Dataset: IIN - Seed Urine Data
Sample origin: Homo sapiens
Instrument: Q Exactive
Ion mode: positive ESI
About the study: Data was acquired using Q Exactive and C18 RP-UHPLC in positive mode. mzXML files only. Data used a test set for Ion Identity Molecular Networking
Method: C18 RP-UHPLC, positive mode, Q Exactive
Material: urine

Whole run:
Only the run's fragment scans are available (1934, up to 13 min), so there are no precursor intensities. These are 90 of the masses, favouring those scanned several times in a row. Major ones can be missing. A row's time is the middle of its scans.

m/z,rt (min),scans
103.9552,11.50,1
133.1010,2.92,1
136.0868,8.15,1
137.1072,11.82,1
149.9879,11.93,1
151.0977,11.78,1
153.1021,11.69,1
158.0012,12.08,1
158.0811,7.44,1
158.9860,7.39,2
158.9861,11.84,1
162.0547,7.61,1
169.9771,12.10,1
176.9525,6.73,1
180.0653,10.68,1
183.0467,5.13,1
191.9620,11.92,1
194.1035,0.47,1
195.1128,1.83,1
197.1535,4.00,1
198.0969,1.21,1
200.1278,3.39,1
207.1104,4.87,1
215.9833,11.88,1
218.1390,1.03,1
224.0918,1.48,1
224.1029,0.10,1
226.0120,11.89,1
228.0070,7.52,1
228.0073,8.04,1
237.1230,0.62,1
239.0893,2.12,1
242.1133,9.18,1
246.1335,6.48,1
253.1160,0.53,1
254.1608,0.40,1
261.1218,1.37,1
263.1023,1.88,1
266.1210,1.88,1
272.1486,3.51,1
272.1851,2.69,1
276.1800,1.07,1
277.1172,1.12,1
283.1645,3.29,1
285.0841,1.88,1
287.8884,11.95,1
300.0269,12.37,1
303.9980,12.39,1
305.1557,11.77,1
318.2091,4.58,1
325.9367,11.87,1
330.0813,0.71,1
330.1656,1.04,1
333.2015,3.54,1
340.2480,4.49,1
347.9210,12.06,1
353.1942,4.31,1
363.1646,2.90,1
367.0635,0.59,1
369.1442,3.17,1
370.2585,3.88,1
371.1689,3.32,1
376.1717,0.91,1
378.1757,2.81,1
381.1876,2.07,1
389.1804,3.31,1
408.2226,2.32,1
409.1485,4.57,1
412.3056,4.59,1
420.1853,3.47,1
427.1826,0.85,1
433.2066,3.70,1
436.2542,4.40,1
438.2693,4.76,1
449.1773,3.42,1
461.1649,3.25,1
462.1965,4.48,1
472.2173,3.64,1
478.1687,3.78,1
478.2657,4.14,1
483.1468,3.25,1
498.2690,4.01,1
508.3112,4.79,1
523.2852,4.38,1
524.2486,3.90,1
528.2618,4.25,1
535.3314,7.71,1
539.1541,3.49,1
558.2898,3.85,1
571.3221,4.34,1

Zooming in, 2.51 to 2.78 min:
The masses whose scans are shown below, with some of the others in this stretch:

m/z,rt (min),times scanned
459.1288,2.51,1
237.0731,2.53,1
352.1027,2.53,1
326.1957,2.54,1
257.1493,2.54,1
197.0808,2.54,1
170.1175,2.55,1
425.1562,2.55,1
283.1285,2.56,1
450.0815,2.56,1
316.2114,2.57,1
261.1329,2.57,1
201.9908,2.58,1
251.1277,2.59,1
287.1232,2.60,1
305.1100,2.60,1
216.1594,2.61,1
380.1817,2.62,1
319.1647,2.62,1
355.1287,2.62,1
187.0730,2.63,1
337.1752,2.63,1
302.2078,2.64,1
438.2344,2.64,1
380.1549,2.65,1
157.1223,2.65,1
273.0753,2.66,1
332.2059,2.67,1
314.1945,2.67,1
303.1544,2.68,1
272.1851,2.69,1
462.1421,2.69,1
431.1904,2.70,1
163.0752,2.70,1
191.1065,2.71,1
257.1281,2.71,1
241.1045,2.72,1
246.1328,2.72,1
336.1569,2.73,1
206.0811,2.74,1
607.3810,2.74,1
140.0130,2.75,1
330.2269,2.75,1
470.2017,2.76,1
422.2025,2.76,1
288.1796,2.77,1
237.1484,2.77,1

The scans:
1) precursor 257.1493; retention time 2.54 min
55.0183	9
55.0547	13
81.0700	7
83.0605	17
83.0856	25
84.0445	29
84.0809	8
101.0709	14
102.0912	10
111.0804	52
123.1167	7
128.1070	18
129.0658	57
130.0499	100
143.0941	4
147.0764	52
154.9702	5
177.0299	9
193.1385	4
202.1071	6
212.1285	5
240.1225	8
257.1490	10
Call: Likely formula C12H20N2O4 ([M+H]+, ion C12H21N2O4+). Confidence 0.72. Class: Carboxylic acids and derivatives.
Fragment ions:
- 257.1490 C12H21N2O4+ (precursor)
- 240.1225 C12H18NO4+ loss of NH3
- 212.1285 C11H18NO3+ loss of CH3NO
- 202.1071 C9H16NO4+ loss of C3H5N
- 147.0764 C5H11N2O3+
- 130.0499 C5H8NO3+
- 129.0658 C5H9N2O2+
- 128.1070 C7H14NO+
- 123.1167 C9H15+
- 111.0804 C7H11O+
- 102.0912 C5H12NO+
- 101.0709 C4H9N2O+
- 84.0809 C5H10N+
- 84.0445 C4H6NO+
- 83.0856 C6H11+
- 83.0605 C4H7N2+
- 81.0700 C6H9+
- 55.0547 C4H7+
- 55.0183 C3H3O+
Possible structures for C12H20N2O4 [M+H]+ (probability):
- N(2)-[(2E)-3-methylhex-2-enoyl]-glutamine, CCCC(C)=CC(=O)NC(CCC(N)=O)C(=O)O 0.17
- 5-amino-2-(hept-2-enoylamino)-5-oxopentanoic acid, CCCCC=CC(=O)NC(CCC(N)=O)C(=O)O (in silico) 0.06
- other 0.77

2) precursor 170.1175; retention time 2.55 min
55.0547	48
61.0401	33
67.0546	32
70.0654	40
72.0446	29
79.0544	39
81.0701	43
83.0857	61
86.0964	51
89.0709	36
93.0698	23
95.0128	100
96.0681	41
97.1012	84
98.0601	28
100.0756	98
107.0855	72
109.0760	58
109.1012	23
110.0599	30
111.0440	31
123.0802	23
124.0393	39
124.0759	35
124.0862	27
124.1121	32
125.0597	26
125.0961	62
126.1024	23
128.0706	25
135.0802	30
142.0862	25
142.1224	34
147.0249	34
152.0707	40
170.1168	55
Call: Composition C9H16NO2+; not identified further. Confidence 0.96.
Fragment ions:
- 170.1168 C9H16NO2+ (precursor)
- 142.1224 C8H16NO+ loss of CO
- 142.0862 C7H12NO2+ loss of C2H4
- 135.0802 C9H11O+ loss of H2O + NH3
- 128.0706 C6H10NO2+ loss of C3H6
- 125.0961 C8H13O+ loss of CH3NO
- 125.0597 C7H9O2+ loss of C2H7N
- 124.1121 C8H14N+ loss of CH2O2
- 124.0759 C7H10NO+ loss of C2H6O
- 123.0802 C8H11O+ loss of CH5NO
- 111.0440 C6H7O2+ loss of C3H9N
- 110.0599 C6H8NO+ loss of C3H8O
- 109.1012 C8H13+ loss of CH3NO2
- 107.0855 C8H11+ loss of CH5NO2
- 100.0756 C5H10NO+ loss of C4H6O
- 98.0601 C5H8NO+ loss of C4H8O
- 97.1012 C7H13+ loss of C2H3NO2
- 93.0698 C7H9+ loss of C2H7NO2
- 86.0964 C5H12N+ loss of C4H4O2
- 83.0857 C6H11+ loss of C3H5NO2
- 81.0701 C6H9+ loss of C3H7NO2
- 79.0544 C6H7+ loss of C3H9NO2
- 72.0446 C3H6NO+ loss of C6H10O
- 70.0654 C4H8N+
- 67.0546 C5H7+
- 55.0547 C4H7+

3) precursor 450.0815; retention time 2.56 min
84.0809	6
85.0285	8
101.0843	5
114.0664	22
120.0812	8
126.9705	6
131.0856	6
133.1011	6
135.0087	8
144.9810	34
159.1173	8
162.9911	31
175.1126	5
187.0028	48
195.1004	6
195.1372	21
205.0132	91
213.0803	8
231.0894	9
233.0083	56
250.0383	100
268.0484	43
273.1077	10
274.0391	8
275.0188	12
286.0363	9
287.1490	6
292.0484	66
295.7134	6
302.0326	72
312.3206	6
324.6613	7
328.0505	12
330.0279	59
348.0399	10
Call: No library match. No formula scored well. By mass alone: 159.1173 C12H15+, 133.1011 C10H13+, 131.0856 C10H11+, 120.0812 C8H10N+, 114.0664 C4H8N3O+, 85.0285 C4H5O2+, 84.0809 C5H10N+.

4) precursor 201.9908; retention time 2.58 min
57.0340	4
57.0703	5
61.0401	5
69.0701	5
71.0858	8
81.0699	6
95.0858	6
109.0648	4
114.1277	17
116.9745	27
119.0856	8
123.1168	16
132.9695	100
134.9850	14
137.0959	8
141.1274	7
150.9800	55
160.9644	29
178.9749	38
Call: Likely inorganic or metal-containing ion. Confidence 0.80.

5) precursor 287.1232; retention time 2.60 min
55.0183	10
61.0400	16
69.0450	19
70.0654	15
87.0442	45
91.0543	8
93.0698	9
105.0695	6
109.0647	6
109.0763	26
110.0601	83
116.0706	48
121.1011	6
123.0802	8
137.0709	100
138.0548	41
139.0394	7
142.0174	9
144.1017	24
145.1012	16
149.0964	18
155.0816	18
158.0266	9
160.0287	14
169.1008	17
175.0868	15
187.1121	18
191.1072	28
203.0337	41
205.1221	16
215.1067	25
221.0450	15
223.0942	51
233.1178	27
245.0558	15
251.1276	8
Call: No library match. No formula scored well. Neutral losses: C5H8O4 to 155.0816. By mass alone: 155.0816 C7H11N2O2+, 149.0964 C10H13O+, 145.1012 C11H13+, 144.1017 C7H14NO2+, 139.0394 C7H7O3+, 138.0548 C7H8NO2+, 137.0709 C7H9N2O+, 123.0802 C8H11O+, 116.0706 C5H10NO2+, 110.0601 C6H8NO+, 109.0763 C6H9N2+, 109.0647 C7H9O+, 105.0695 C8H9+, 93.0698 C7H9+, 91.0543 C7H7+, 87.0442 C4H7O2+, 70.0654 C4H8N+, 69.0450 C3H5N2+, 55.0183 C3H3O+. Commonly read as 70.0654 (proline immonium), though other structures fit.

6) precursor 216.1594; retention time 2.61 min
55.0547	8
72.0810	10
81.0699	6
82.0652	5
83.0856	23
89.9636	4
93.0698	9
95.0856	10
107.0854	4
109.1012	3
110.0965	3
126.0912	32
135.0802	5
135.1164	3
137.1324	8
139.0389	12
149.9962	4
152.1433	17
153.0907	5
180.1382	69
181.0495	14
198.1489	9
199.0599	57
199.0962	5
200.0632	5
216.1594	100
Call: Likely formula C11H21NO3 ([M+H]+, ion C11H22NO3+). Confidence 0.81.
Fragment ions:
- 216.1594 C11H22NO3+ (precursor)
- 198.1489 C11H20NO2+ loss of H2O
- 180.1382 C11H18NO+ loss of 2 H2O
- 153.0907 C9H13O2+
- 152.1433 C10H18N+ loss of CH2O2 + H2O
- 137.1324 C10H17+ loss of CH5NO3
- 135.1164 C10H15+
- 135.0802 C9H11O+
- 126.0912 C7H12NO+ loss of C4H10O2
- 110.0965 C7H12N+
- 109.1012 C8H13+
- 107.0854 C8H11+
- 95.0856 C7H11+
- 93.0698 C7H9+
- 83.0856 C6H11+
- 82.0652 C5H8N+
- 81.0699 C6H9+
- 72.0810 C4H10N+
- 55.0547 C4H7+

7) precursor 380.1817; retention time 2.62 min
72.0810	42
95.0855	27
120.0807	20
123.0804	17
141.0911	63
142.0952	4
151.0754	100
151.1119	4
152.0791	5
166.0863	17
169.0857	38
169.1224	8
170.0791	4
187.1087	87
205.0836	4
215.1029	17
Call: [M+H]+ of C18H25N3O6; a weak lead is Asp-Val-Phe, CC(C)C(NC(=O)C(N)CC(=O)O)C(=O)NC(Cc1ccccc1)C(=O)O or something close to it. Confidence 0.52.
Fragment ions:
- 215.1029 C9H15N2O4+
- 169.1224 C10H17O2+
- 169.0857 C9H13O3+
- 166.0863 C9H12NO2+
- 151.1119 C10H15O+
- 151.0754 C9H11O2+
- 141.0911 C8H13O2+
- 123.0804 C8H11O+
- 120.0807 C8H10N+
- 95.0855 C7H11+
- 72.0810 C4H10N+
Possible structures for C18H25N3O6 [M+H]+ (probability):
- Asp-Val-Phe, CC(C)C(NC(=O)C(N)CC(=O)O)C(=O)NC(Cc1ccccc1)C(=O)O 0.29
- other 0.71

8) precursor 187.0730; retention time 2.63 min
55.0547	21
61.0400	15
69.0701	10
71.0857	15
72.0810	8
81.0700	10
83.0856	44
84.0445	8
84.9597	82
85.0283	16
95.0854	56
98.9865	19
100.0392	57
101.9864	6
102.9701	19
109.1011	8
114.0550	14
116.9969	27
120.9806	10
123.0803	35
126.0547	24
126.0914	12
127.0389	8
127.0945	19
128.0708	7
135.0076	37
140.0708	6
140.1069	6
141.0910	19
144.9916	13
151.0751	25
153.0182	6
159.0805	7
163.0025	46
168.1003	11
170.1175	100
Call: Ion formula probably C10H12NaO2+. Another ion of the same compound would help confirm this. Much of the strong signal is not assigned to this ion.

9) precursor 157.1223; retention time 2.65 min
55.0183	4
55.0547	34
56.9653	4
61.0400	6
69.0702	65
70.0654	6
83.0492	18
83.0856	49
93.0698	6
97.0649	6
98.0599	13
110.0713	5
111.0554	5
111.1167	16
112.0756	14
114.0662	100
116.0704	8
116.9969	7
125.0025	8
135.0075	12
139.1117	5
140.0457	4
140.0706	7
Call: Likely formula C9H16O2 ([M+H]+, ion C9H17O2+). Confidence 0.96.
Fragment ions:
- 139.1117 C9H15O+ loss of H2O
- 111.1167 C8H15+ loss of CH2O2
- 97.0649 C6H9O+ loss of C3H8O
- 93.0698 C7H9+
- 83.0856 C6H11+ loss of C3H6O2
- 83.0492 C5H7O+ loss of C4H10O
- 69.0702 C5H9+ loss of C4H8O2
- 55.0547 C4H7+
- 55.0183 C3H3O+

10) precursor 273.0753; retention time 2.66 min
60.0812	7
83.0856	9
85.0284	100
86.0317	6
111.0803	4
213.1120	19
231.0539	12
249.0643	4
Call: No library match. No formula scored well. By mass alone: 85.0284 C4H5O2+, 83.0856 C6H11+, 60.0812 C3H10N+. Commonly read as 85.0284 (the acylcarnitine marker), though other structures fit.

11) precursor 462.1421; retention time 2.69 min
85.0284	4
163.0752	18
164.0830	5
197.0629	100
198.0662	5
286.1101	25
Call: Likely formula C19H27NO10S ([M+H]+, ion C19H28NO10S+). Confidence 0.73.
Fragment ions:
- 286.1101 C13H20NO4S+
- 197.0629 C10H13O2S+
- 163.0752 C10H11O2+
- 85.0284 C4H5O2+

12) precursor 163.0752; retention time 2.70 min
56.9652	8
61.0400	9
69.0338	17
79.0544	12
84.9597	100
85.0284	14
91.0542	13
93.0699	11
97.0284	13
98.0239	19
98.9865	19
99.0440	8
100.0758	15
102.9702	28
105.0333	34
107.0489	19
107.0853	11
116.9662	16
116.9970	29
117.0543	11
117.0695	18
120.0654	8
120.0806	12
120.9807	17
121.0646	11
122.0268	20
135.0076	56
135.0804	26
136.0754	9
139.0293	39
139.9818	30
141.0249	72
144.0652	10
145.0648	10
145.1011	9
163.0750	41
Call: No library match. No formula scored well. Neutral losses: CO to 135.0804, C2H2O to 121.0646, CH2O2 to 117.0695, C6H6 to 85.0284. By mass alone: 135.0804 C9H11O+, 121.0646 C8H9O+, 117.0695 C9H9+, 107.0853 C8H11+, 107.0489 C7H7O+, 100.0758 C5H10NO+, 97.0284 C5H5O2+, 93.0699 C7H9+, 91.0542 C7H7+, 85.0284 C4H5O2+, 79.0544 C6H7+, 69.0338 C4H5O+.

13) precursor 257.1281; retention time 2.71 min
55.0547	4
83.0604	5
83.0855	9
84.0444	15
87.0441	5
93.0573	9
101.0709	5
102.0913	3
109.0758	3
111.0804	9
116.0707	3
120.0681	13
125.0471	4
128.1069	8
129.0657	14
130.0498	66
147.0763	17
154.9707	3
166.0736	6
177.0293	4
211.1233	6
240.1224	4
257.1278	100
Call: Ion formula probably C15H17N2O2+.

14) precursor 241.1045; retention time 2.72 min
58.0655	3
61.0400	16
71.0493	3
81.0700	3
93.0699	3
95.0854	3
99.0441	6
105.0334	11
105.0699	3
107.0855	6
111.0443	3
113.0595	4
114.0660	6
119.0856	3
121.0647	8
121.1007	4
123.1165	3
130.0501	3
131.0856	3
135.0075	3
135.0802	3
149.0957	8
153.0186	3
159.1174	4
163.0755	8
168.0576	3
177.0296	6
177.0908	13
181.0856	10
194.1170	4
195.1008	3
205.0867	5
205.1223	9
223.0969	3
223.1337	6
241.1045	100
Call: Likely formula C10H18O5 ([M+Na]+, ion C10H18NaO5+). Another ion of the same compound would help confirm this. Confidence 0.93.
Fragment ions:
- 241.1045 C10H18NaO5+ (precursor)
- 181.0856 C10H13O3+
- 163.0755 C10H11O2+
- 149.0957 C10H13O+
- 135.0802 C9H11O+
- 131.0856 C10H11+
- 123.1165 C9H15+
- 121.1007 C9H13+
- 121.0647 C8H9O+
- 119.0856 C9H11+
- 113.0595 C6H9O2+
- 111.0443 C6H7O2+
- 107.0855 C8H11+
- 105.0699 C8H9+
- 105.0334 C7H5O+
- 99.0441 C5H7O2+
- 95.0854 C7H11+
- 93.0699 C7H9+
- 81.0700 C6H9+
- 71.0493 C4H7O+

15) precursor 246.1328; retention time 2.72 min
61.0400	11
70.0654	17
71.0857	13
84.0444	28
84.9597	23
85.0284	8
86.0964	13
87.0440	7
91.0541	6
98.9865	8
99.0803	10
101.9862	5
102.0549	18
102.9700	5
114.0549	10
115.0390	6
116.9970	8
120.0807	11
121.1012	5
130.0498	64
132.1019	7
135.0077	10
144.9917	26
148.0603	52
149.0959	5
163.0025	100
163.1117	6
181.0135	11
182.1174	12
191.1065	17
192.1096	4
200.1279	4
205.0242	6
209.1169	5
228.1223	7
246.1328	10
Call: [M+H]+ of C11H19NO5; best candidate, uncertain: Glu-C6:0, CCCCCC(=O)NC(CCC(=O)O)C(=O)O. Confidence 0.57. Class: Carboxylic acids and derivatives.
Fragment ions:
- 246.1328 C11H20NO5+ (precursor)
- 228.1223 C11H18NO4+ loss of H2O
- 200.1279 C10H18NO3+ loss of CH2O2
- 182.1174 C10H16NO2+ loss of CH2O2 + H2O
- 149.0959 C10H13O+
- 148.0603 C5H10NO4+ loss of C6H10O
- 132.1019 C6H14NO2+
- 130.0498 C5H8NO3+
- 121.1012 C9H13+
- 120.0807 C8H10N+
- 115.0390 C5H7O3+
- 114.0549 C5H8NO2+
- 102.0549 C4H8NO2+
- 99.0803 C6H11O+
- 91.0541 C7H7+
- 87.0440 C4H7O2+
- 86.0964 C5H12N+
- 85.0284 C4H5O2+
- 84.0444 C4H6NO+
- 71.0857 C5H11+
- 70.0654 C4H8N+
Possible structures for C11H19NO5 [M+H]+ (probability):
- Glu-C6:0, CCCCCC(=O)NC(CCC(=O)O)C(=O)O 0.57
- other 0.43

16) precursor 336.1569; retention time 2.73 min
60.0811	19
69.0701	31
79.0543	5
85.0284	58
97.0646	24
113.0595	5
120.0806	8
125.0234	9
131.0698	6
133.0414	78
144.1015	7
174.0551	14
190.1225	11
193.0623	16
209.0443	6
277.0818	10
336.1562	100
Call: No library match. Tentative formulas, best first: C14H27NO6P+ 0.53. The first would be C14H26NO6P as [M+H]+. Under C14H27NO6P+: fragments: 193.0623 C7H14O4P+, 190.1225 C12H16NO+, 174.0551 C10H8NO2+, 144.1015 C7H14NO2+, 131.0698 C6H11O3+, 125.0234 C6H5O3+, 120.0806 C8H10N+, 113.0595 C6H9O2+, 97.0646 C6H9O+, 85.0284 C4H5O2+, 79.0543 C6H7+, 69.0701 C5H9+, 60.0811 C3H10N+.

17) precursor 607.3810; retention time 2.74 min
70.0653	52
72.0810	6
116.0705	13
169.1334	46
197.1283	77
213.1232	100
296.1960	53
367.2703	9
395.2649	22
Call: [M+H]+ of C30H50N6O7; a weak lead is CC(C)C(NC(=O)C1CCCN1)C(=O)NC(C(=O)NC(C(=O)N1CCCC1C(=O)N1CCCC1C(=O)O)C(C)C)C(C)C or something close to it. Confidence 0.62.
Fragment ions:
- 395.2649 C20H35N4O4+
- 296.1960 C15H26N3O3+
- 213.1232 C10H17N2O3+
- 197.1283 C10H17N2O2+
- 169.1334 C9H17N2O+
- 116.0705 C5H10NO2+
- 72.0810 C4H10N+
- 70.0653 C4H8N+

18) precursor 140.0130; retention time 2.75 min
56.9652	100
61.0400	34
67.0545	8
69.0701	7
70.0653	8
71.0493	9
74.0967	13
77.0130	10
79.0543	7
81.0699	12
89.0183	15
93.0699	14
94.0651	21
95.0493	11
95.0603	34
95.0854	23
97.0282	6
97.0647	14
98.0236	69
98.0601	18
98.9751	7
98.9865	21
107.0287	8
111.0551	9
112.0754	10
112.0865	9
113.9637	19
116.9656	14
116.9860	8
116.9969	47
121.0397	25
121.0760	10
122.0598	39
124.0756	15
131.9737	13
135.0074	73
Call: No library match. No formula scored well.

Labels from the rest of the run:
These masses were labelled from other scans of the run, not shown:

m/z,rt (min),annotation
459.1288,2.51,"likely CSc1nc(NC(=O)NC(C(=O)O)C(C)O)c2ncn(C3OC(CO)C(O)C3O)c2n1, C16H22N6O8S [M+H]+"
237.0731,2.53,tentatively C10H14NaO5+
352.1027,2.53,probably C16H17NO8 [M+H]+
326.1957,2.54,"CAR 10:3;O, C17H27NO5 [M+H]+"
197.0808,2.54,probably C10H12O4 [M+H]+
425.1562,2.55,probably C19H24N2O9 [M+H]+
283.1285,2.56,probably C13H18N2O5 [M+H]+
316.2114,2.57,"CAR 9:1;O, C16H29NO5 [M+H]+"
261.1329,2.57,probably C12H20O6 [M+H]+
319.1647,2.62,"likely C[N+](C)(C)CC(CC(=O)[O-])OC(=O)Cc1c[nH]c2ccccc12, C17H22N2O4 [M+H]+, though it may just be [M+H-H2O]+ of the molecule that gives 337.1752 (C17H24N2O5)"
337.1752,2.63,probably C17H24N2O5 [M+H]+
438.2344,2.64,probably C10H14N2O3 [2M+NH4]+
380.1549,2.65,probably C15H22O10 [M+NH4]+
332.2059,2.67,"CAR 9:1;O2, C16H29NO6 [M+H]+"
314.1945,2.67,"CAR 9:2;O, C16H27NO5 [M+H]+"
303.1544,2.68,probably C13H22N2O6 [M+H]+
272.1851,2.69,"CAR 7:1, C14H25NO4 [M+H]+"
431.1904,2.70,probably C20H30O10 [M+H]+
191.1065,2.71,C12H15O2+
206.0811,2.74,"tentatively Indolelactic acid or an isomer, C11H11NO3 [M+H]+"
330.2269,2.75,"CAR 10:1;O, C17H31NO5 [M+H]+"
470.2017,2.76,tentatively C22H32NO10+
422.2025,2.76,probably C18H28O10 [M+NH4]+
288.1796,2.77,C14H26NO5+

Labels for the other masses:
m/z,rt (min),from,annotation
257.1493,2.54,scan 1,probably C12H20N2O4 [M+H]+
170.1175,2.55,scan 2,C9H16NO2+
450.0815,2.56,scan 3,not assigned
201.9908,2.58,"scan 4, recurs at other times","probably an inorganic or metal-containing ion (perhaps background, or a peak's tail)"
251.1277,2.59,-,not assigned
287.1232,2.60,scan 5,not assigned
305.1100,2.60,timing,probably [M+Na]+ of the molecule that gives 283.1285 (C13H18N2O5)
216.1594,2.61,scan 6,probably C11H21NO3 [M+H]+
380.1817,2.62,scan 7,"tentatively Asp-Val-Phe or an isomer, C18H25N3O6 [M+H]+"
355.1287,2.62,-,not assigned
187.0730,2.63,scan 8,tentatively C10H12NaO2+ (the spectrum may be mixed)
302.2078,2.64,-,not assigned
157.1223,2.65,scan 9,probably C9H16O2 [M+H]+
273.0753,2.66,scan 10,not assigned
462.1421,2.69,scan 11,probably C19H27NO10S [M+H]+
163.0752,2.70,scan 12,not assigned
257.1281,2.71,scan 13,tentatively C15H17N2O2+
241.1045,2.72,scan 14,probably C10H18O5 [M+Na]+
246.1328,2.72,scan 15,"tentatively Glu-C6:0, C11H19NO5 [M+H]+"
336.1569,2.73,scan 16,not assigned
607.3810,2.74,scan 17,"tentatively CC(C)C(NC(=O)C1CCCN1)C(=O)NC(C(=O)NC(C(=O)N1CCCC1C(=O)N1CCCC1C(=O)O)C(C)C)C(C)C or an isomer, C30H50N6O7 [M+H]+"
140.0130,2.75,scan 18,not assigned
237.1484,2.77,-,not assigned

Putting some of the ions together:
- At 2.56 min, 2 masses probably come from one molecule, C13H18N2O5: 283.1285 [M+H]+ and 305.1100 [M+Na]+.